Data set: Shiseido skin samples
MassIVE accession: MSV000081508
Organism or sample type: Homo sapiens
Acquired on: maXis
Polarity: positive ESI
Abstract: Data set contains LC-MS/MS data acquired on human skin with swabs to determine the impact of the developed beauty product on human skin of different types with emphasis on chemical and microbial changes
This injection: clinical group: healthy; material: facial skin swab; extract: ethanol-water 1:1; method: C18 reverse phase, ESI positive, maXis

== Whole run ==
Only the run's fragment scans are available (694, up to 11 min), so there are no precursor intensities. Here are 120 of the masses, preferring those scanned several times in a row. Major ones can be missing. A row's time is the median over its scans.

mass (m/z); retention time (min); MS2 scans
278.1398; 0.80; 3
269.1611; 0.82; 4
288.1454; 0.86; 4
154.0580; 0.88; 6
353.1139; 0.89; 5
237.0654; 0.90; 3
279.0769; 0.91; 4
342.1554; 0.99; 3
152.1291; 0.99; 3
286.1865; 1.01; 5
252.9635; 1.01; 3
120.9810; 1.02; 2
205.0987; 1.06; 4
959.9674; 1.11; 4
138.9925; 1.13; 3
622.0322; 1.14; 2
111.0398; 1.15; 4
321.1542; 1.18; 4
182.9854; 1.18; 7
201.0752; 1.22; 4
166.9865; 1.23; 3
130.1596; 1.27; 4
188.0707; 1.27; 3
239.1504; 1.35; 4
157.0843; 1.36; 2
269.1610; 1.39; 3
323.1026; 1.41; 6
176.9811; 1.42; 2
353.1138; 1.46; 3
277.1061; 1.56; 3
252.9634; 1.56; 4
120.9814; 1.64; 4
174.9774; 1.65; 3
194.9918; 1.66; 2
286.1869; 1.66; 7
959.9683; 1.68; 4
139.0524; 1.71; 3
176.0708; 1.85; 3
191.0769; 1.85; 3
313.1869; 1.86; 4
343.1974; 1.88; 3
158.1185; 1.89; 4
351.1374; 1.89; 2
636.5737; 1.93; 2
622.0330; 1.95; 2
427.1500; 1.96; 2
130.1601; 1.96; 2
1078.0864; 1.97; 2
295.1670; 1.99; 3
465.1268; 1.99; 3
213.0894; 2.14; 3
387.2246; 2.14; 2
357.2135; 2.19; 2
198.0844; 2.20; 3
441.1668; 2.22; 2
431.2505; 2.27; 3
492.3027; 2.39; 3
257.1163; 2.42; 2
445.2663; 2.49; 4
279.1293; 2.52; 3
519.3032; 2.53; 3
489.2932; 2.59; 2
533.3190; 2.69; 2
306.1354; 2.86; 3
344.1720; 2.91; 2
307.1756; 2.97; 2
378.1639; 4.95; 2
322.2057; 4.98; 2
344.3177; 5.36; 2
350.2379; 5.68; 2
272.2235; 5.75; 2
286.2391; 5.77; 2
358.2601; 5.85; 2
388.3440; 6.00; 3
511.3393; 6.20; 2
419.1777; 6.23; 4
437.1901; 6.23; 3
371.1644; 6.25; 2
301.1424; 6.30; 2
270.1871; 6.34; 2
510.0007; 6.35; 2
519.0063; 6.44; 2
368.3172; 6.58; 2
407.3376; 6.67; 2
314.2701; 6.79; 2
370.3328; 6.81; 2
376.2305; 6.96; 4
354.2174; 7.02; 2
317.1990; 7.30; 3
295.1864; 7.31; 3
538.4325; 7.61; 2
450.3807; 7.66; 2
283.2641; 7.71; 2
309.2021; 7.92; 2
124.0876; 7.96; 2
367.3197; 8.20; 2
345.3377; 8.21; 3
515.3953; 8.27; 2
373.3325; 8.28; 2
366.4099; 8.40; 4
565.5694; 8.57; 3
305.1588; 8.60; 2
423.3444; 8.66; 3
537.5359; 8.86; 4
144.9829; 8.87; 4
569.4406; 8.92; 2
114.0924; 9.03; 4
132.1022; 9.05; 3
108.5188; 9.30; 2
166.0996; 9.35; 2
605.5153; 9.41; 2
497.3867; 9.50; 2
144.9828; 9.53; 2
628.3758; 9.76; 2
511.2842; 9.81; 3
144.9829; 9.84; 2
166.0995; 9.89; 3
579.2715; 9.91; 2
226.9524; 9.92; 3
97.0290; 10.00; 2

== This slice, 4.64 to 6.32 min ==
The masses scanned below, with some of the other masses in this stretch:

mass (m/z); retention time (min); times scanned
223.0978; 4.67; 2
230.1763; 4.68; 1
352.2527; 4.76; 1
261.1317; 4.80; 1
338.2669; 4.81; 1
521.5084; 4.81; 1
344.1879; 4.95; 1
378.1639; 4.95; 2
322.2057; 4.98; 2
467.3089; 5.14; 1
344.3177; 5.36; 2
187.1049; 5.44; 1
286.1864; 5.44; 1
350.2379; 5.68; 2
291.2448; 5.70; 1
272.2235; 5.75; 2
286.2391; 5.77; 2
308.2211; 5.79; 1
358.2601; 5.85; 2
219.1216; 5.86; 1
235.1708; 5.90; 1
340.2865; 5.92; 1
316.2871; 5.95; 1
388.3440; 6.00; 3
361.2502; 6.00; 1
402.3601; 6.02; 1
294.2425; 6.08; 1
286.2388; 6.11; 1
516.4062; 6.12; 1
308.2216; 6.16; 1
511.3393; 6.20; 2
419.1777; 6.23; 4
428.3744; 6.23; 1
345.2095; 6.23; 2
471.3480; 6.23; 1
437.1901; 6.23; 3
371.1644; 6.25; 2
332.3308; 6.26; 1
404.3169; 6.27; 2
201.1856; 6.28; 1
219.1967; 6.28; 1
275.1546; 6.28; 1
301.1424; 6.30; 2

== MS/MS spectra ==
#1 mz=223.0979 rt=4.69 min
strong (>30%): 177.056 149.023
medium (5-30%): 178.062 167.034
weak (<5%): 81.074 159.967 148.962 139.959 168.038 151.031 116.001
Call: Likely Diethyl phthalate, CCOC(=O)c1ccccc1C(=O)OCC (C12H14O4, [M+H]+). This scan alone may not settle the call.
Fragment ions:
  177.056 = C10H9O3+ loss of C2H6O
  167.034 = C8H7O4+ loss of C4H8
  149.023 = C8H5O3+ loss of C4H10O
Structure candidates for C12H14O4 [M+H]+, most likely first:
  Diethyl phthalate, CCOC(=O)c1ccccc1C(=O)OCC (0.81)
  none of these (0.19)

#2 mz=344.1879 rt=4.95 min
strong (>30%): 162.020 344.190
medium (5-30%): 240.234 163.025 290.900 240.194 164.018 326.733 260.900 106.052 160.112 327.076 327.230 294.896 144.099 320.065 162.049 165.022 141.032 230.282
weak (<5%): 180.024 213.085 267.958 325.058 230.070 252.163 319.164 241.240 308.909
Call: Likely 2-[dodecanoyl(methyl)amino]ethanesulfonic acid, CCCCCCCCCCCC(=O)N(C)CCS(=O)(=O)O or a close isomer (C15H31NO4S, [M+Na]+). Class: Fatty Acyls. This scan alone may not settle the call.
Fragment ions:
  344.190 = C15H31NNaO4S+ (precursor)
  240.234 = C15H30NO+ loss of HNaO3S
  165.022 = C5H9O4S+ loss of C10H22NNa

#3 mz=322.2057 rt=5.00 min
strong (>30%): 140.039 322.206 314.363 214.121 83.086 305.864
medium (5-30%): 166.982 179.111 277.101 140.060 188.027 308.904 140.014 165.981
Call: Elutes with scan 2, and together they fit one molecule, C15H31NO4S, as [M+Na]+ there and [M+H]+ here. So this ion is probably C15H32NO4S+.

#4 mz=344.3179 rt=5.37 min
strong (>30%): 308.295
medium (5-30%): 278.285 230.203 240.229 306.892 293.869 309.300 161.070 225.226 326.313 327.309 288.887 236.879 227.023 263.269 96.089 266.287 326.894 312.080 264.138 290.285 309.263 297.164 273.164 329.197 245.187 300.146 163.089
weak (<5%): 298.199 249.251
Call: A weak lead: Cer 20:0;O2, C20H41NO3, [M+H]+.

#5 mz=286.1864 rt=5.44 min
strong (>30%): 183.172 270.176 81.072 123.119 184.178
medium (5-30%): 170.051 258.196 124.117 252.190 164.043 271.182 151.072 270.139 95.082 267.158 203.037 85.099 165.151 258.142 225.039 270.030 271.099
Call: Small ions: 123.119 C9H15+, 85.099 C6H13+.

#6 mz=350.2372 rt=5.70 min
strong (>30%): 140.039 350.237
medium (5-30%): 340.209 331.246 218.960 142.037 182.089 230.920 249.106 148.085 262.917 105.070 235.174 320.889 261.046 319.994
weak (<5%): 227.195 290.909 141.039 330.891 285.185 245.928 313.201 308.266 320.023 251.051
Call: Tentatively 2-[methyl(tetradecanoyl)amino]ethanesulfonic acid, CCCCCCCCCCCCCC(=O)N(C)CCS(=O)(=O)O or a related isomer (C17H35NO4S, [M+H]+). Class: Fatty Acyls. This scan alone may not settle the call.
Fragment ions:
  350.237 = C17H36NO4S+ (precursor)
  235.174 = C12H27O2S+ loss of C5H9NO2
  140.039 = C3H10NO3S+
  105.070 = C8H9+

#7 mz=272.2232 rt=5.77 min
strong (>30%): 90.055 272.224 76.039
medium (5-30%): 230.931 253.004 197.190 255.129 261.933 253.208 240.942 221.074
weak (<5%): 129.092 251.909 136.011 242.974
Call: Ion C15H30NO3+, likely [M+H]+ of C15H29NO3; structure open. Class: Carboxylic acids and derivatives.
Fragment ions:
  272.224 = C15H30NO3+ (precursor)
  197.190 = C13H25O+ loss of C2H5NO2
  129.092 = C7H13O2+ loss of C8H17NO
  90.055 = C3H8NO2+ loss of C12H22O
  76.039 = C2H6NO2+ loss of C13H24O
Structure candidates for C15H29NO3 [M+H]+, most likely first:
  N-Dodecanoyl-N-methylglycine, CCCCCCCCCCCC(=O)N(C)CC(=O)O (0.21)
  none of these (0.79)

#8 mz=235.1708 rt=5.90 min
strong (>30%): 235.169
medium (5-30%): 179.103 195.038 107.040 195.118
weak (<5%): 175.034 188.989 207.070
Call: The ion is C15H23O2+. This scan alone may not settle the call.

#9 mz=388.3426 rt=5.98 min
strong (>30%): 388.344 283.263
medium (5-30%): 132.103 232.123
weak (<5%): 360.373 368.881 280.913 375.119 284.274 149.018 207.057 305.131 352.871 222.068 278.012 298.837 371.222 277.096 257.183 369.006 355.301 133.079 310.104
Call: Best ion formula, uncertain: C22H46NO4+. This scan alone may not settle the call.
Fragment ions:
  388.344 = C22H46NO4+ (precursor)
  283.263 = C18H35O2+ loss of C4H11NO2
  132.103 = C6H14NO2+

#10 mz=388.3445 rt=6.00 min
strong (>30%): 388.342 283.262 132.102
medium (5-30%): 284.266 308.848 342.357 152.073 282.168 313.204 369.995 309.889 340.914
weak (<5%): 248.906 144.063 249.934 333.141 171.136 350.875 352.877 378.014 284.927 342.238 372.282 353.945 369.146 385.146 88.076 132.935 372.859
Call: Best ion formula, uncertain: C22H46NO4+. This scan alone may not settle the call.
Fragment ions:
  388.342 = C22H46NO4+ (precursor)
  283.262 = C18H35O2+ loss of C4H11NO2
  171.136 = C10H19O2+
  132.102 = C6H14NO2+

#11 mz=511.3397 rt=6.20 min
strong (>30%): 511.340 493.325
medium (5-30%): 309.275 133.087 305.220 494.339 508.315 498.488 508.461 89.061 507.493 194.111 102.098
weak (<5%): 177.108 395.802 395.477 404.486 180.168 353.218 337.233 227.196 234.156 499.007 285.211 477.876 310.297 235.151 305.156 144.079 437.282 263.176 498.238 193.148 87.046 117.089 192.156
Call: Best ion formula, uncertain: C30H48NaO5+.
Fragment ions:
  511.340 = C30H48NaO5+ (precursor)
  493.325 = C30H46NaO4+ loss of H2O
  337.233 = C18H34NaO4+ loss of C12H14O
  309.275 = C18H38NaO2+
  235.151 = C18H19+
  117.089 = C6H13O2+
  87.046 = C4H7O2+

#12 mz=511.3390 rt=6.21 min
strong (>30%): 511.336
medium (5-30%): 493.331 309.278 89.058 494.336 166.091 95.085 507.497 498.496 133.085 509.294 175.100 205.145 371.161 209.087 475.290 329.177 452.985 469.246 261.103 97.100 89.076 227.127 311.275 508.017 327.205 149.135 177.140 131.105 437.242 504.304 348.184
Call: Mass differences fit H2O to 493.331. Ranked ion formulas (unconfirmed): C27H47N2O7+, score 0.61. If right, neutral C27H46N2O7, [M+H]+. If C27H47N2O7+: assigned product ions: 493.331 C27H45N2O6+, 311.275 C23H35+, 309.278 C20H37O2+, 261.103 C17H13N2O+, 227.127 C12H19O4+, 205.145 C10H21O4+, 177.140 C11H17N2+, 131.105 C7H15O2+, 97.100 C7H13+, 95.085 C7H11+.

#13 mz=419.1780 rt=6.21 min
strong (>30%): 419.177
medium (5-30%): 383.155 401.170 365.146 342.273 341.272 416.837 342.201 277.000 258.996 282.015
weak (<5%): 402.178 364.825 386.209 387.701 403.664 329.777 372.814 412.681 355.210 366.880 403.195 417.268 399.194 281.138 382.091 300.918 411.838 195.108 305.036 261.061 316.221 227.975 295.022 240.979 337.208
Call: Mass differences fit H2O to 401.170, 2 H2O to 383.155, 3 H2O to 365.146. Ranked ion formulas (unconfirmed): C26H28O3P+, score 0.19.

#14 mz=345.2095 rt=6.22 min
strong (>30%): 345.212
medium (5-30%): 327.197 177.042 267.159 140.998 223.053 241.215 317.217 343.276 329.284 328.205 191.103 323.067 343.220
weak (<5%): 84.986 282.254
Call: Mass differences fit H2O to 327.197, CO to 317.217.

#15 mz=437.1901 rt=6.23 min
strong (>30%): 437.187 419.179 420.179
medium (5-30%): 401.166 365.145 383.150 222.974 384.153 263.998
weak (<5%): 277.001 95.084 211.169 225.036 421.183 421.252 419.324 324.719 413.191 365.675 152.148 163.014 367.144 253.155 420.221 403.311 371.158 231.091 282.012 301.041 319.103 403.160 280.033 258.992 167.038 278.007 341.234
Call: Mass differences fit H2O to 419.179, 2 H2O to 401.166.

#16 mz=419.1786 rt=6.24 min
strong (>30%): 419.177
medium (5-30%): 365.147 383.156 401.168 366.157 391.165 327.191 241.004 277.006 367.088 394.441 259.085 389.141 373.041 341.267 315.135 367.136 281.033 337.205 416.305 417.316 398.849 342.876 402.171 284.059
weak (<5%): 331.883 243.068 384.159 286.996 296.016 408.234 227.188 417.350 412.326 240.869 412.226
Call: Mass differences fit H2O to 401.168, 2 H2O to 383.156, 3 H2O to 365.147. Ranked ion formulas (unconfirmed): C25H27N2O2S+, score 0.21.

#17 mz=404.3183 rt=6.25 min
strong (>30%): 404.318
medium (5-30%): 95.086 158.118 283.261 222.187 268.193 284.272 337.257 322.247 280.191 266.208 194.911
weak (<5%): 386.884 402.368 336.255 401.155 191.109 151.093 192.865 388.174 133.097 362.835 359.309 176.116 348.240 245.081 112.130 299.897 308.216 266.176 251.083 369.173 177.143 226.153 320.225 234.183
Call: Best ion formula, uncertain: C25H42NO3+.

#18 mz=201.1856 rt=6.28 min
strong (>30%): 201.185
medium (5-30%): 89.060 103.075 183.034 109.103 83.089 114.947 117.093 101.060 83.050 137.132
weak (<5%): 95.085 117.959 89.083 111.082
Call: The ion is C12H25O2+.
Fragment ions:
  201.185 = C12H25O2+ (precursor)
  137.132 = C10H17+
  103.075 = C5H11O2+ loss of C7H14
  101.060 = C5H9O2+ loss of C7H16
  95.085 = C7H11+
  83.050 = C5H7O+

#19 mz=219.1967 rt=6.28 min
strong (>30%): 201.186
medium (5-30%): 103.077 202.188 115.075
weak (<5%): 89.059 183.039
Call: Best ion formula, uncertain: C12H27O3+. This scan alone may not settle the call.
Fragment ions:
  201.186 = C12H25O2+ loss of H2O
  115.075 = C6H11O2+
Structure candidates for C12H26O3 [M+H]+, most likely first:
  8,8-Dimethoxy-2,6-dimethyl-2-octanol, COC(CC(C)CCCC(C)(C)O)OC (0.31)
  none of these (0.69)

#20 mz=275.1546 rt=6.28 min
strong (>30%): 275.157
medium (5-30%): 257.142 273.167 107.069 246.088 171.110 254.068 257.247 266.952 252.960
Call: Mass differences fit H2O to 257.142. Small ions: 107.069 C4H11O3+.

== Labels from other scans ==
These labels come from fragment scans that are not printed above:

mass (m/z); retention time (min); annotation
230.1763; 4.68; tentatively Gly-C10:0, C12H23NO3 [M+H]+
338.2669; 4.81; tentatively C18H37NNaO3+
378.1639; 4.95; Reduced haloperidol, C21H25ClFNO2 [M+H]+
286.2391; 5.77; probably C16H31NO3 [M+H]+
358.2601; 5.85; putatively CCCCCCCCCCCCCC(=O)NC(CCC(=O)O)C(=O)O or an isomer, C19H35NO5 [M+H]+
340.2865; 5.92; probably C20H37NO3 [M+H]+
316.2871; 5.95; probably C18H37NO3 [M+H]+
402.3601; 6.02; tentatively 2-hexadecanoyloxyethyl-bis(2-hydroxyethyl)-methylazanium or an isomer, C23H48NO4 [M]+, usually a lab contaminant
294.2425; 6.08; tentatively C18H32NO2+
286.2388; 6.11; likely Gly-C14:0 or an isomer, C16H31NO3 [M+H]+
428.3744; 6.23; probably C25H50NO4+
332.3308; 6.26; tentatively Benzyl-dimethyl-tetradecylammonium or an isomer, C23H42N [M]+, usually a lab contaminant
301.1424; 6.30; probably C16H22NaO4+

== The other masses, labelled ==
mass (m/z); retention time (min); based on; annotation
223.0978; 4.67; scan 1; likely Diethyl phthalate, C12H14O4 [M+H]+, usually a lab contaminant
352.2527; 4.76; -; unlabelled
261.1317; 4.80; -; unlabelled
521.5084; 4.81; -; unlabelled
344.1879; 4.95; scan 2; likely 2-[dodecanoyl(methyl)amino]ethanesulfonic acid or an isomer, C15H31NO4S [M+Na]+, usually a lab contaminant
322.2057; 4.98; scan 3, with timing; probably [M+H]+ of the molecule that gives 344.1879 (C15H31NO4S), usually a lab contaminant
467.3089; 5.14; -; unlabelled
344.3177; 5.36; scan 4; tentatively Cer 20:0;O2, C20H41NO3 [M+H]+
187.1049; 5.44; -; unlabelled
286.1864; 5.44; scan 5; unlabelled
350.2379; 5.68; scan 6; tentatively 2-[methyl(tetradecanoyl)amino]ethanesulfonic acid or an isomer, C17H35NO4S [M+H]+
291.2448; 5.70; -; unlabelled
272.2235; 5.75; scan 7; probably C15H29NO3 [M+H]+
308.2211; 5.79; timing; probably [M+Na]+ of the molecule that gives 286.2391 (C16H31NO3)
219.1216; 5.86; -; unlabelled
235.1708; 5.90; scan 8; probably C15H23O2+
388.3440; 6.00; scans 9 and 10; tentatively C22H46NO4+
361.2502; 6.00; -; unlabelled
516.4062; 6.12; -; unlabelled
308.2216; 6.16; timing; probably [M+Na]+ of the molecule that gives 286.2388 (likely Gly-C14:0 or an isomer)
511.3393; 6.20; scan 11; tentatively C30H48NaO5+
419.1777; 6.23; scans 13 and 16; unlabelled
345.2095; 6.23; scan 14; unlabelled
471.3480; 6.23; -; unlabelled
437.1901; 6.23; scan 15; unlabelled
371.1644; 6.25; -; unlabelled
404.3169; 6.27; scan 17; tentatively C25H42NO3+
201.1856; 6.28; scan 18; C12H25O2+
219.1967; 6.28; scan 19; tentatively C12H27O3+
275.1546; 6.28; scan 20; unlabelled

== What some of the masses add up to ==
- At 4.95 min, 2 masses probably come from one molecule, likely 2-[dodecanoyl(methyl)amino]ethanesulfonic acid or an isomer (C15H31NO4S), usually a lab contaminant: 344.1879 [M+Na]+ and 322.2057 [M+H]+.
- At 5.77 min, 2 masses probably come from one molecule, C16H31NO3: 286.2391 [M+H]+ and 308.2211 [M+Na]+.
- At 6.11 min, 2 masses probably come from one molecule, likely Gly-C14:0 or an isomer (C16H31NO3): 286.2388 [M+H]+ and 308.2216 [M+Na]+.